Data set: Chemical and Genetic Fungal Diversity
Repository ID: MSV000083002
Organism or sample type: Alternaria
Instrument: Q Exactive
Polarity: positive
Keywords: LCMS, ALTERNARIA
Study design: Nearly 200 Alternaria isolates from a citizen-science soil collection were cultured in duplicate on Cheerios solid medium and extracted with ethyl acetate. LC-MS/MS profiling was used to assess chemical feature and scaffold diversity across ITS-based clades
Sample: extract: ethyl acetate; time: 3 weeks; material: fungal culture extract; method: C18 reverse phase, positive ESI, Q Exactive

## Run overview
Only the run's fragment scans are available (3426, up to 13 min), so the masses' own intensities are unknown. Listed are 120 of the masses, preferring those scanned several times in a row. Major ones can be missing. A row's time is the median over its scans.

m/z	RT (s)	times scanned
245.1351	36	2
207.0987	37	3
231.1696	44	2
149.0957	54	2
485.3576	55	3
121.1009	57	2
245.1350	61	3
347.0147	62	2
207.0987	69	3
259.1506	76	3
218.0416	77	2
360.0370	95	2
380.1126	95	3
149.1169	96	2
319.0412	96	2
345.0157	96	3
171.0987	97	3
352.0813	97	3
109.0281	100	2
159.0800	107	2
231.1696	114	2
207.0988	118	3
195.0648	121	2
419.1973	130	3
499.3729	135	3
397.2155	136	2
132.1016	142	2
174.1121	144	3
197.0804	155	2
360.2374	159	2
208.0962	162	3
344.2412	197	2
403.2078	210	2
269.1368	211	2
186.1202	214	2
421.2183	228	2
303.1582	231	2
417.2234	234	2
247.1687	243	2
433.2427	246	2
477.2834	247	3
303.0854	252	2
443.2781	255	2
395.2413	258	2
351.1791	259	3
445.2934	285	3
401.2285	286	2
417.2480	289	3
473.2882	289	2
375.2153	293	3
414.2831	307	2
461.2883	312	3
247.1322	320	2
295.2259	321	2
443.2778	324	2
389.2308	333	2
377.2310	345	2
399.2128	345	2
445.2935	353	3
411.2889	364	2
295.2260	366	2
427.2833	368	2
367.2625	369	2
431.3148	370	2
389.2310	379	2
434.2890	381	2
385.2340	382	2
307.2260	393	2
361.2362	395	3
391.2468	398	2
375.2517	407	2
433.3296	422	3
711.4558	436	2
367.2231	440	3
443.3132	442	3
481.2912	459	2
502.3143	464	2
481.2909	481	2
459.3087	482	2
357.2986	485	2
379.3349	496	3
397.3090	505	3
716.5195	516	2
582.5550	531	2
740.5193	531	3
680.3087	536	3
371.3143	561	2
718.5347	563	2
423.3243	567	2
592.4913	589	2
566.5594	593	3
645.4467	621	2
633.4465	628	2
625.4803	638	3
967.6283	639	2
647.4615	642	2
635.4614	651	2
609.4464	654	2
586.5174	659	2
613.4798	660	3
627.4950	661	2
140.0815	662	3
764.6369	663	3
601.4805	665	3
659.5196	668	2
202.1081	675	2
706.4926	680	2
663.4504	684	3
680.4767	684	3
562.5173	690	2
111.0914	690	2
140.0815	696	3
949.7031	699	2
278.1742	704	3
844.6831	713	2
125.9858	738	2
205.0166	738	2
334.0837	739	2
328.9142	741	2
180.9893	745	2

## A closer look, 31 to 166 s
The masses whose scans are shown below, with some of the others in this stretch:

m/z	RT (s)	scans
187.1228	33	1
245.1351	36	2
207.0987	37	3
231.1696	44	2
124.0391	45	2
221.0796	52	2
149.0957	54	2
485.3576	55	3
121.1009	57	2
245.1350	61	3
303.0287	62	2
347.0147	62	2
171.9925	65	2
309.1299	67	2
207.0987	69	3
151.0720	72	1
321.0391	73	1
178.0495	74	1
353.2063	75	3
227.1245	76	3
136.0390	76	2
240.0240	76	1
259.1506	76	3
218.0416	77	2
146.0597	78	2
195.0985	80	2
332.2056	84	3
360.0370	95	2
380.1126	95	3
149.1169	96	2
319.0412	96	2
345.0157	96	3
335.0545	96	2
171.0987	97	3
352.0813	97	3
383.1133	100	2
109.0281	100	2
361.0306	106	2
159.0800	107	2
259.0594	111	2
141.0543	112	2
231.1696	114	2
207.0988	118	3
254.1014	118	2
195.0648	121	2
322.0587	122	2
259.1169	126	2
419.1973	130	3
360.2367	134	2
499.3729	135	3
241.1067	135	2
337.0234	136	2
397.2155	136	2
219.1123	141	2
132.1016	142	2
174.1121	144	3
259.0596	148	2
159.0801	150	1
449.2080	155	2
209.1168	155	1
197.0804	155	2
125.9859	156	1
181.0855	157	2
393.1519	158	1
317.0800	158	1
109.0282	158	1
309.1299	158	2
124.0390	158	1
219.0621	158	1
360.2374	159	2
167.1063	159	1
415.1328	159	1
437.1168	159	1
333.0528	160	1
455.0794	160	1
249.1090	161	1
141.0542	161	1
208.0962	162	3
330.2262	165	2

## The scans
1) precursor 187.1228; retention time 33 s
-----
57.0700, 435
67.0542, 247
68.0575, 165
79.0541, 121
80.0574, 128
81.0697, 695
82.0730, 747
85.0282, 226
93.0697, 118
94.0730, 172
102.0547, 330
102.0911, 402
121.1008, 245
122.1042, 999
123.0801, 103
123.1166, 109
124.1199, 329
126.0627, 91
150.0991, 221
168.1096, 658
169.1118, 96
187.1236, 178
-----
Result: By mass alone: 123.1166 C9H15+, 93.0697 C7H9+, 81.0697 C6H9+, 79.0541 C6H7+, 67.0542 C5H7+.

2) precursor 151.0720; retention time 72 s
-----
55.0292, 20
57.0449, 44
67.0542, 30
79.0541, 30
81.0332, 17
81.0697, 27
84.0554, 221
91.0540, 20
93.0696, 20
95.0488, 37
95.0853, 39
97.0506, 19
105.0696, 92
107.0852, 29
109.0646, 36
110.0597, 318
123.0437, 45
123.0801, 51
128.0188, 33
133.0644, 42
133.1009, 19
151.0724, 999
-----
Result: By mass alone: 110.0597 C6H8NO+, 109.0646 C7H9O+, 97.0506 C3H5N4+, 95.0853 C7H11+, 95.0488 C6H7O+, 84.0554 C3H6N3+, 81.0697 C6H9+, 81.0332 C5H5O+, 79.0541 C6H7+, 67.0542 C5H7+, 57.0449 C2H5N2+.

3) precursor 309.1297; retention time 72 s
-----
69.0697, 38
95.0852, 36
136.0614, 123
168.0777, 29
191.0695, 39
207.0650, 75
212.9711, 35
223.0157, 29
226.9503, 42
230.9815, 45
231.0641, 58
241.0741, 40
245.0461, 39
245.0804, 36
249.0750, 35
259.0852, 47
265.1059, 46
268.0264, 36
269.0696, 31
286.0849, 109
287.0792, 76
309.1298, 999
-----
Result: Ion formula probably C14H22NaO6+. This scan alone may not settle the call.

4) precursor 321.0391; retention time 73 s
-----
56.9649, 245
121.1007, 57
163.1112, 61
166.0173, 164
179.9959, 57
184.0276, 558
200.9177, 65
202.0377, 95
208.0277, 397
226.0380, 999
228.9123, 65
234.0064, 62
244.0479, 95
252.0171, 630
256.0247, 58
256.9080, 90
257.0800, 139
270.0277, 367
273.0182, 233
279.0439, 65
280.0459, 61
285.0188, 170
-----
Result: Likely metal adduct ion.

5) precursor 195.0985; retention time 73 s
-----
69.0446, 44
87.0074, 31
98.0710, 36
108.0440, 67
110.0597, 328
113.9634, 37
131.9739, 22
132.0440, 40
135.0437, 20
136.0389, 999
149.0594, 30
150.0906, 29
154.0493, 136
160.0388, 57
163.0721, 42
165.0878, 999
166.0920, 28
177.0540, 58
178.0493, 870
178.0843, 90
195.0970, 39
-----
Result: Ion formula probably C9H16NaO3+. This scan alone may not settle the call. Much of the strong signal is not assigned to this ion.

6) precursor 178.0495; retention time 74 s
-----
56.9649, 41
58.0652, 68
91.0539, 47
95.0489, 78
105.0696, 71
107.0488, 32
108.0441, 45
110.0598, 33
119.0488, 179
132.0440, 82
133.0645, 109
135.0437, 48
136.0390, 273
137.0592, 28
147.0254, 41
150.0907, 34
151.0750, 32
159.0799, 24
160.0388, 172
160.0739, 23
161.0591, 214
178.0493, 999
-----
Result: Ion C9H8NO3+, likely [M+H]+ of C9H7NO3; structure open. This scan alone may not settle the call.
Possible structures for C9H7NO3 [M+H]+ (probability): 11% 4,6-dihydroxy-1H-quinolin-2-one, O=c1cc(O)c2cc(O)ccc2[nH]1; 89% other
Assigned peaks: 91.0539 = C7H7+ loss of C2HNO3; 95.0489 = C6H7O+ loss of C3HNO2; 107.0488 = C7H7O+ loss of C2HNO2; 108.0441 = C6H6NO+ loss of C3H2O2; 119.0488 = C8H7O+ loss of CHNO2; 132.0440 = C8H6NO+ loss of CH2O2; 135.0437 = C8H7O2+ loss of HNCO; 136.0390 = C7H6NO2+ loss of C2H2O; 160.0388 = C9H6NO2+ loss of H2O; 178.0493 = C9H8NO3+ (precursor)

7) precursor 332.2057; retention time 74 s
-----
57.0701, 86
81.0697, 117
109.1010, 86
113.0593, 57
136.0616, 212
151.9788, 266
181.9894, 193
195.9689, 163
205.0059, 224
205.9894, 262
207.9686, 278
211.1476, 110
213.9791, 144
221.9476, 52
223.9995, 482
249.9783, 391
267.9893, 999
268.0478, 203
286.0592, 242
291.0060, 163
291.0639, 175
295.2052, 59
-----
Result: Ion formula probably C16H30NO6+. This scan alone may not settle the call. Much of the strong signal is not assigned to this ion.

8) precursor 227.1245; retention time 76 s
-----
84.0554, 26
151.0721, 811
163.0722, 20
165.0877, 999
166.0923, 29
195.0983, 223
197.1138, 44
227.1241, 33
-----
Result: Precursor loses CH4O to 195.0983. Formula candidates: C10H20NaO4+ 0.13.

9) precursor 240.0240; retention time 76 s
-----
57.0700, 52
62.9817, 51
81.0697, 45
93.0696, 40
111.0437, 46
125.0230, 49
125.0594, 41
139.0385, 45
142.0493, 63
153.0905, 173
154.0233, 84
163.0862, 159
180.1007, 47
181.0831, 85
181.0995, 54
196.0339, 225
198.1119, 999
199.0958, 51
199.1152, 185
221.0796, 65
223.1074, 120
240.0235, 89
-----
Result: Precursor loses CO2 to 196.0339.

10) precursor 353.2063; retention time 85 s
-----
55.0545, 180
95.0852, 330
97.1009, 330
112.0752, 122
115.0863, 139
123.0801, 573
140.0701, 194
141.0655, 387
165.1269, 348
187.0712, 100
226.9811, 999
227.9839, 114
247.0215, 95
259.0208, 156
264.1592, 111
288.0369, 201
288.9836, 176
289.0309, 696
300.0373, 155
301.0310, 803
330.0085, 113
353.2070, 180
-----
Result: Ion formula probably C18H29N2O5+. This scan alone may not settle the call. Much of the strong signal is not assigned to this ion.

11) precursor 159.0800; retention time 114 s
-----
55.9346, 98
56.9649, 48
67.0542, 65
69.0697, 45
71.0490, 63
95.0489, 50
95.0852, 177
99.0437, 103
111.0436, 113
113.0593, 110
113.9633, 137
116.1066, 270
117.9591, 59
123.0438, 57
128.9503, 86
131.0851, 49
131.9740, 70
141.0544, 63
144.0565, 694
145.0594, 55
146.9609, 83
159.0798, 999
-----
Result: Ion C11H11O+, likely [M+H]+ of C11H10O; structure open.

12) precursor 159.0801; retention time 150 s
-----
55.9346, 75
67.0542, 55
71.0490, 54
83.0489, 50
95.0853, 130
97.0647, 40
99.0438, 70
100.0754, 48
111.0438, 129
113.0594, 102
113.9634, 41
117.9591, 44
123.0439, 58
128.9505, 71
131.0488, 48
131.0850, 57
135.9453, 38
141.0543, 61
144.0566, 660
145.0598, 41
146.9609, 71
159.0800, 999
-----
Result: Ion C11H11O+, likely [M+H]+ of C11H10O; structure open.
Possible structures for C11H10O [M+H]+ (probability): 8% 2-methoxynaphthalene, COc1ccc2ccccc2c1; 7% 1-methoxynaphthalene, COc1cccc2ccccc12; 85% other
Assigned peaks: 67.0542 = C5H7+ loss of C6H4O; 71.0490 = C4H7O+ loss of C7H4; 83.0489 = C5H7O+ loss of C6H4; 131.0488 = C9H7O+ loss of C2H4; 131.0850 = C10H11+ loss of CO; 144.0566 = C10H8O+•; 159.0800 = C11H11O+ (precursor)

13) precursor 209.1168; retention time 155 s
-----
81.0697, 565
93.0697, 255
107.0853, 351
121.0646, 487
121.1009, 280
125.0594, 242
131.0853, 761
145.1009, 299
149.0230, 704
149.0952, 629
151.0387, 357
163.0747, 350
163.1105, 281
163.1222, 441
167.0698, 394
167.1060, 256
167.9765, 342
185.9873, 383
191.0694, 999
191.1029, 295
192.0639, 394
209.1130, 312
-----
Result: Ion formula C12H17O3+; adduct and structure open.
Possible structures for C12H16O3 [M+H]+ (probability): 10% 2-[4-oxo-5-[(Z)-pent-2-enyl]cyclopent-2-en-1-yl]acetic acid, CCC=CCC1C(=O)C=CC1CC(=O)O; 90% other
Assigned peaks: 81.0697 = C6H9+; 93.0697 = C7H9+; 107.0853 = C8H11+; 121.0646 = C8H9O+ loss of C4H8O2; 125.0594 = C7H9O2+ loss of C5H8O; 131.0853 = C10H11+ loss of C2H6O3; 145.1009 = C11H13+ loss of CH2O2 + H2O; 149.0952 = C10H13O+ loss of C2H4O2; 151.0387 = C8H7O3+ loss of C4H10; 163.0747 = C10H11O2+ loss of C2H6O; 163.1105 = C11H15O+ loss of CH2O2; 167.0698 = C9H11O3+ loss of C3H6; 167.1060 = C10H15O2+ loss of C2H2O

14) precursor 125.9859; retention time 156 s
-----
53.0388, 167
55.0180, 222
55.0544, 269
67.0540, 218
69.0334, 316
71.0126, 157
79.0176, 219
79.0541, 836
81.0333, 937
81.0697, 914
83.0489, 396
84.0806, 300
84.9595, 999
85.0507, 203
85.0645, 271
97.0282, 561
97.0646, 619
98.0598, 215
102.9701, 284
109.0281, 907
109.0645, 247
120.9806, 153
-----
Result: By mass alone: 79.0176 C5H3O+.

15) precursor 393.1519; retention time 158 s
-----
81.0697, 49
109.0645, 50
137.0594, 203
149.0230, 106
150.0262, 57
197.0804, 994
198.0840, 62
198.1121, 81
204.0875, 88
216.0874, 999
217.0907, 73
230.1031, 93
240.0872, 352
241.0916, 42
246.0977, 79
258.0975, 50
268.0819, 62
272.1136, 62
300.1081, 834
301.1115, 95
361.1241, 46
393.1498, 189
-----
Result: Ion formula probably C20H25O8+. This scan alone may not settle the call. Much of the strong signal is not assigned to this ion.

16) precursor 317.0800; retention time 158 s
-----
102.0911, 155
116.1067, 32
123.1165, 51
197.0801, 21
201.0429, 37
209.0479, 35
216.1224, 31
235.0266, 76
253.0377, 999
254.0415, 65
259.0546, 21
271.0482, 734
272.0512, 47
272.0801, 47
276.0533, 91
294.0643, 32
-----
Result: By mass alone: 123.1165 C9H15+, 102.0911 C5H12NO+.

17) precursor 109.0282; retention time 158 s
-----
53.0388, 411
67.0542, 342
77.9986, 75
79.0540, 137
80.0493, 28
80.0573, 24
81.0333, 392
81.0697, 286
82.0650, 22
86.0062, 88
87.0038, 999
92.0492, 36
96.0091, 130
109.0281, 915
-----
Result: Ion formula C6H5O2+; adduct and structure open.

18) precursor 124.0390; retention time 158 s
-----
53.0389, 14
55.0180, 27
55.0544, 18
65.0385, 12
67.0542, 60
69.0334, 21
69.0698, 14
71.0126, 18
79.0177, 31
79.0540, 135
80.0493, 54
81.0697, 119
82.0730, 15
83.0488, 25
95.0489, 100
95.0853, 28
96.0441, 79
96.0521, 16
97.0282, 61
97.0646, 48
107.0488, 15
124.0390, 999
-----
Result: Ion formula C6H6NO2+; adduct and structure open. This scan alone may not settle the call.

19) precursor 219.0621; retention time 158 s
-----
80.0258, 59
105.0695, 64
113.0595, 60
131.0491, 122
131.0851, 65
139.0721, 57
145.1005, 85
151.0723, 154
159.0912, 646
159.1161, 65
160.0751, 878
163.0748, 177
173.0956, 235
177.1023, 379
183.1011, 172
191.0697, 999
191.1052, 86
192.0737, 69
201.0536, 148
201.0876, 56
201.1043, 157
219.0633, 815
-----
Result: Ion formula probably C10H12NaO4+.

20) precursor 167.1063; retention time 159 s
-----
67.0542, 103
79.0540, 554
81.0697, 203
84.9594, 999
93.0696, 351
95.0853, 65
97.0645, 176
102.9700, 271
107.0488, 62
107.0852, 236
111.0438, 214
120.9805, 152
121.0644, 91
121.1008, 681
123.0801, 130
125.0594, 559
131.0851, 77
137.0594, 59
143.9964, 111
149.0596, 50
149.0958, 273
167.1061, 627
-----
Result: Ion C10H15O2+, likely [M+H]+ of C10H14O2; structure open.
Possible structures for C10H14O2 [M+H]+ (probability): 20% Perillic acid, C=C(C)C1CC=C(C(=O)O)CC1; 6% myrtenic acid, CC1(C)C2CC=C(C(=O)O)C1C2; 74% other
Assigned peaks: 67.0542 = C5H7+; 79.0540 = C6H7+ loss of C4H8O2; 81.0697 = C6H9+ loss of C4H6O2; 93.0696 = C7H9+ loss of C3H6O2; 95.0853 = C7H11+ loss of C3H4O2; 97.0645 = C6H9O+ loss of C4H6O; 107.0488 = C7H7O+ loss of C3H8O; 107.0852 = C8H11+ loss of C2H4O2; 111.0438 = C6H7O2+ loss of C4H8; 121.0644 = C8H9O+ loss of C2H6O; 123.0801 = C8H11O+ loss of C2H4O; 125.0594 = C7H9O2+ loss of C3H6; 131.0851 = C10H11+ loss of 2 H2O; 137.0594 = C8H9O2+ loss of C2H6; 149.0958 = C10H13O+ loss of H2O; 167.1061 = C10H15O2+ (precursor)

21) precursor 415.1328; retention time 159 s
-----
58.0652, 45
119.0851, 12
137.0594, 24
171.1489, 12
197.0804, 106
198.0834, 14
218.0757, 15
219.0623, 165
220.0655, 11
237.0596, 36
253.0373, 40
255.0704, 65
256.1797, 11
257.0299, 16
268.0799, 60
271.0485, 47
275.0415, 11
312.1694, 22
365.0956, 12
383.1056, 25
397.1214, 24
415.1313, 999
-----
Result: Ion formula probably C16H20N6NaO6+. Another ion of the same compound would help confirm this.
Assigned peaks: 58.0652 = C3H8N+; 119.0851 = C9H11+; 137.0594 = C8H9O2+; 197.0804 = C10H13O4+; 237.0596 = C7H10N4NaO4+; 383.1056 = C15H16N6NaO5+ loss of CH4O; 397.1214 = C16H18N6NaO5+ loss of H2O; 415.1313 = C16H20N6NaO6+ (precursor)

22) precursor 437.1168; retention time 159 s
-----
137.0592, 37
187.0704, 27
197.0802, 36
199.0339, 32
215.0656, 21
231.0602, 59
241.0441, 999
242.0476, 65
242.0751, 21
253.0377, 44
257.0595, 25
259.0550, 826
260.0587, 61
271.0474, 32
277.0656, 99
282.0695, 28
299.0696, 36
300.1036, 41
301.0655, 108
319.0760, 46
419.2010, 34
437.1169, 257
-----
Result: No annotation.

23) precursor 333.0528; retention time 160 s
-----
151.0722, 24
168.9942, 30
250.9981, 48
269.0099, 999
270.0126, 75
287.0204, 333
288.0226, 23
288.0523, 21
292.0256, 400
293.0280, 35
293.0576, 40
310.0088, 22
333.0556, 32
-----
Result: Ion formula probably C15H13N2O5S+. Another ion of the same compound would help confirm this. Much of the strong signal is not assigned to this ion.

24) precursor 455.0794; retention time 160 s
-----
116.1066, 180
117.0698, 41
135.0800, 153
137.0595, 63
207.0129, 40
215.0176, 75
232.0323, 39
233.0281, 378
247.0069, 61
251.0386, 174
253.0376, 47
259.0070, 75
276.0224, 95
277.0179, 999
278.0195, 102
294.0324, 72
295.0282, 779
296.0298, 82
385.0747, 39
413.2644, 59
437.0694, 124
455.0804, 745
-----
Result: Precursor loses H2O to 437.0694. By mass alone: 137.0595 C8H9O2+, 135.0800 C9H11O+, 116.1066 C6H14NO+. Formula candidates: C13H20N4O12P+ 0.47.

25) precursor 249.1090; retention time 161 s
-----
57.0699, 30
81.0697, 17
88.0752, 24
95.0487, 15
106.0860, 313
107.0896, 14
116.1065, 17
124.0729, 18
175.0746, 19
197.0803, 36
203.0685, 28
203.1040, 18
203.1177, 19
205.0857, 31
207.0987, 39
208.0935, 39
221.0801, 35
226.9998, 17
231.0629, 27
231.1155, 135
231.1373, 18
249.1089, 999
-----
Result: Ion formula C12H18NaO4+; adduct and structure open. Another ion of the same compound would help confirm this.

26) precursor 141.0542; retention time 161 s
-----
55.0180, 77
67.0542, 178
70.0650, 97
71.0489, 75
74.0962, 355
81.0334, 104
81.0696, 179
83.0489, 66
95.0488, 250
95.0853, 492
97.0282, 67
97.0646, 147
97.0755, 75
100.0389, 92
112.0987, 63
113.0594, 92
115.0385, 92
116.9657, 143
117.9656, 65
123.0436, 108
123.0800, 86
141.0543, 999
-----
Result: Precursor loses H2O to 123.0436, CO2 to 97.0646, CH2O2 to 95.0488, C2H2O3 to 67.0542. By mass alone: 123.0436 C7H7O2+, 115.0385 C5H7O3+, 113.0594 C6H9O2+, 100.0389 C4H6NO2+, 97.0646 C6H9O+, 97.0282 C5H5O2+, 95.0488 C6H7O+, 83.0489 C5H7O+, 81.0696 C6H9+, 81.0334 C5H5O+, 74.0962 C4H12N+, 71.0489 C4H7O+, 67.0542 C5H7+, 55.0180 C3H3O+.

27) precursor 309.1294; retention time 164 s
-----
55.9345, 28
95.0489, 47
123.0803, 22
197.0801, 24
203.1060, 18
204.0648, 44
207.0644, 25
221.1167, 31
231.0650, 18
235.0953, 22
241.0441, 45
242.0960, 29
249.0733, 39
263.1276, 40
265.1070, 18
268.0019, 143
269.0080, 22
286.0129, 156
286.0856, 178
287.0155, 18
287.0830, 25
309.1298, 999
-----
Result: Ion formula probably C14H22NaO6+. This spectrum alone may not be enough to confirm it.

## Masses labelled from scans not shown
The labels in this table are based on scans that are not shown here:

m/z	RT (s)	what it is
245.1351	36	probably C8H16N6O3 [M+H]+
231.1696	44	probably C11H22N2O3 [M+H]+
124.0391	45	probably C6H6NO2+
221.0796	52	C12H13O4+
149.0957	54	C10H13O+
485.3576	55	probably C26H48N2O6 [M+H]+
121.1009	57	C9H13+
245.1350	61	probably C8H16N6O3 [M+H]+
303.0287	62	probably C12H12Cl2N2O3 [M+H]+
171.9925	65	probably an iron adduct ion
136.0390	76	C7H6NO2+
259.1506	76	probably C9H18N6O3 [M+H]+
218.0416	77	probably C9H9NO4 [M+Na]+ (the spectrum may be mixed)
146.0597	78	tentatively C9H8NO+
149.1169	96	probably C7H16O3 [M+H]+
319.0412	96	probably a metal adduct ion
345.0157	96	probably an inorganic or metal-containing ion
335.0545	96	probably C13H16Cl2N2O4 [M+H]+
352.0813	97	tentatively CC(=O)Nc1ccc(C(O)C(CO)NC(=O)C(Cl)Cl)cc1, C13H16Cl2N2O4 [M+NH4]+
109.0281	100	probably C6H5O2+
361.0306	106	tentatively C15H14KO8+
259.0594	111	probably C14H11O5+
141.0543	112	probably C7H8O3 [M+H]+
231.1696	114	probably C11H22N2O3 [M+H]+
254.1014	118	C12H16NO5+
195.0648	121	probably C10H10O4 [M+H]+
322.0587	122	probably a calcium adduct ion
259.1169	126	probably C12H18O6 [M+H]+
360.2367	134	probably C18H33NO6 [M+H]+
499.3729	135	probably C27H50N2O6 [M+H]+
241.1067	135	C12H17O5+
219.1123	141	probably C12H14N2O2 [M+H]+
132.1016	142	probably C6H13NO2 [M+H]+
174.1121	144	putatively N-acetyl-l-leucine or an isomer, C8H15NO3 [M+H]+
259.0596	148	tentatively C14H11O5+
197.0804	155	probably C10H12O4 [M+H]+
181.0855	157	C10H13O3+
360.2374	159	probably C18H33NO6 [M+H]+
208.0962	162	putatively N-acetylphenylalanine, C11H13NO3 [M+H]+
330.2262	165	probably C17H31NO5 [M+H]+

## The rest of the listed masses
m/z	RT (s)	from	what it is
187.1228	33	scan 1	unknown
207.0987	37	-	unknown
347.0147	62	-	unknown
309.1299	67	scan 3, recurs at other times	tentatively C14H22NaO6+ (perhaps background, or a peak's tail)
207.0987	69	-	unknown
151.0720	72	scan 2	unknown
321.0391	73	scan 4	probably a metal adduct ion
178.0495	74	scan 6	probably C9H7NO3 [M+H]+
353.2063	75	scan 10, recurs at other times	tentatively C18H29N2O5+ (the spectrum may be mixed) (perhaps background, or a peak's tail)
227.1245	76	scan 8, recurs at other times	unknown (perhaps background, or a peak's tail)
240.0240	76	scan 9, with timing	probably [M+2Na-H]+ of the molecule that gives 218.0416 (C9H9NO4)
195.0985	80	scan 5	tentatively C9H16NaO3+ (the spectrum may be mixed)
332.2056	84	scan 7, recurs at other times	tentatively C16H30NO6+ (the spectrum may be mixed) (perhaps background, or a peak's tail)
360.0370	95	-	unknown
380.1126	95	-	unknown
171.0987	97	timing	probably [M+Na]+ of the molecule that gives 149.1169 (C7H16O3)
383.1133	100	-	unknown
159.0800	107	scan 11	probably C11H10O [M+H]+
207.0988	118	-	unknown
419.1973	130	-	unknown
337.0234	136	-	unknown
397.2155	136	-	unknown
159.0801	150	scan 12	probably C11H10O [M+H]+
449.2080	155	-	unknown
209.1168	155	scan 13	C12H17O3+
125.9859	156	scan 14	unknown
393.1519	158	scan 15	tentatively C20H25O8+ (the spectrum may be mixed)
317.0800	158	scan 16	unknown
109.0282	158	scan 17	probably C6H5O2+
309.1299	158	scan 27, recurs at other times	tentatively C14H22NaO6+ (perhaps background, or a peak's tail)
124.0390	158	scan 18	probably C6H6NO2+
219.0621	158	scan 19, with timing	probably [M+Na]+ of the molecule that gives 197.0804 (C10H12O4)
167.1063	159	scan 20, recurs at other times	probably C10H14O2 [M+H]+ (perhaps background, or a peak's tail)
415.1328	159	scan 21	tentatively C16H20N6NaO6+
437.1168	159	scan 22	unknown
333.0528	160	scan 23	tentatively C15H13N2O5S+ (the spectrum may be mixed)
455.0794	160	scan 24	unknown
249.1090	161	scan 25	probably C12H18NaO4+
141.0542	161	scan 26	unknown

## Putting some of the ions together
- At 77 s, 2 masses probably come from one molecule, C9H9NO4: 218.0416 [M+Na]+ and 240.0240 [M+2Na-H]+.
- At 96 s, 2 masses probably come from one molecule, C7H16O3: 149.1169 [M+H]+ and 171.0987 [M+Na]+.
- At 155 s, 2 masses probably come from one molecule, C10H12O4: 197.0804 [M+H]+ and 219.0621 [M+Na]+.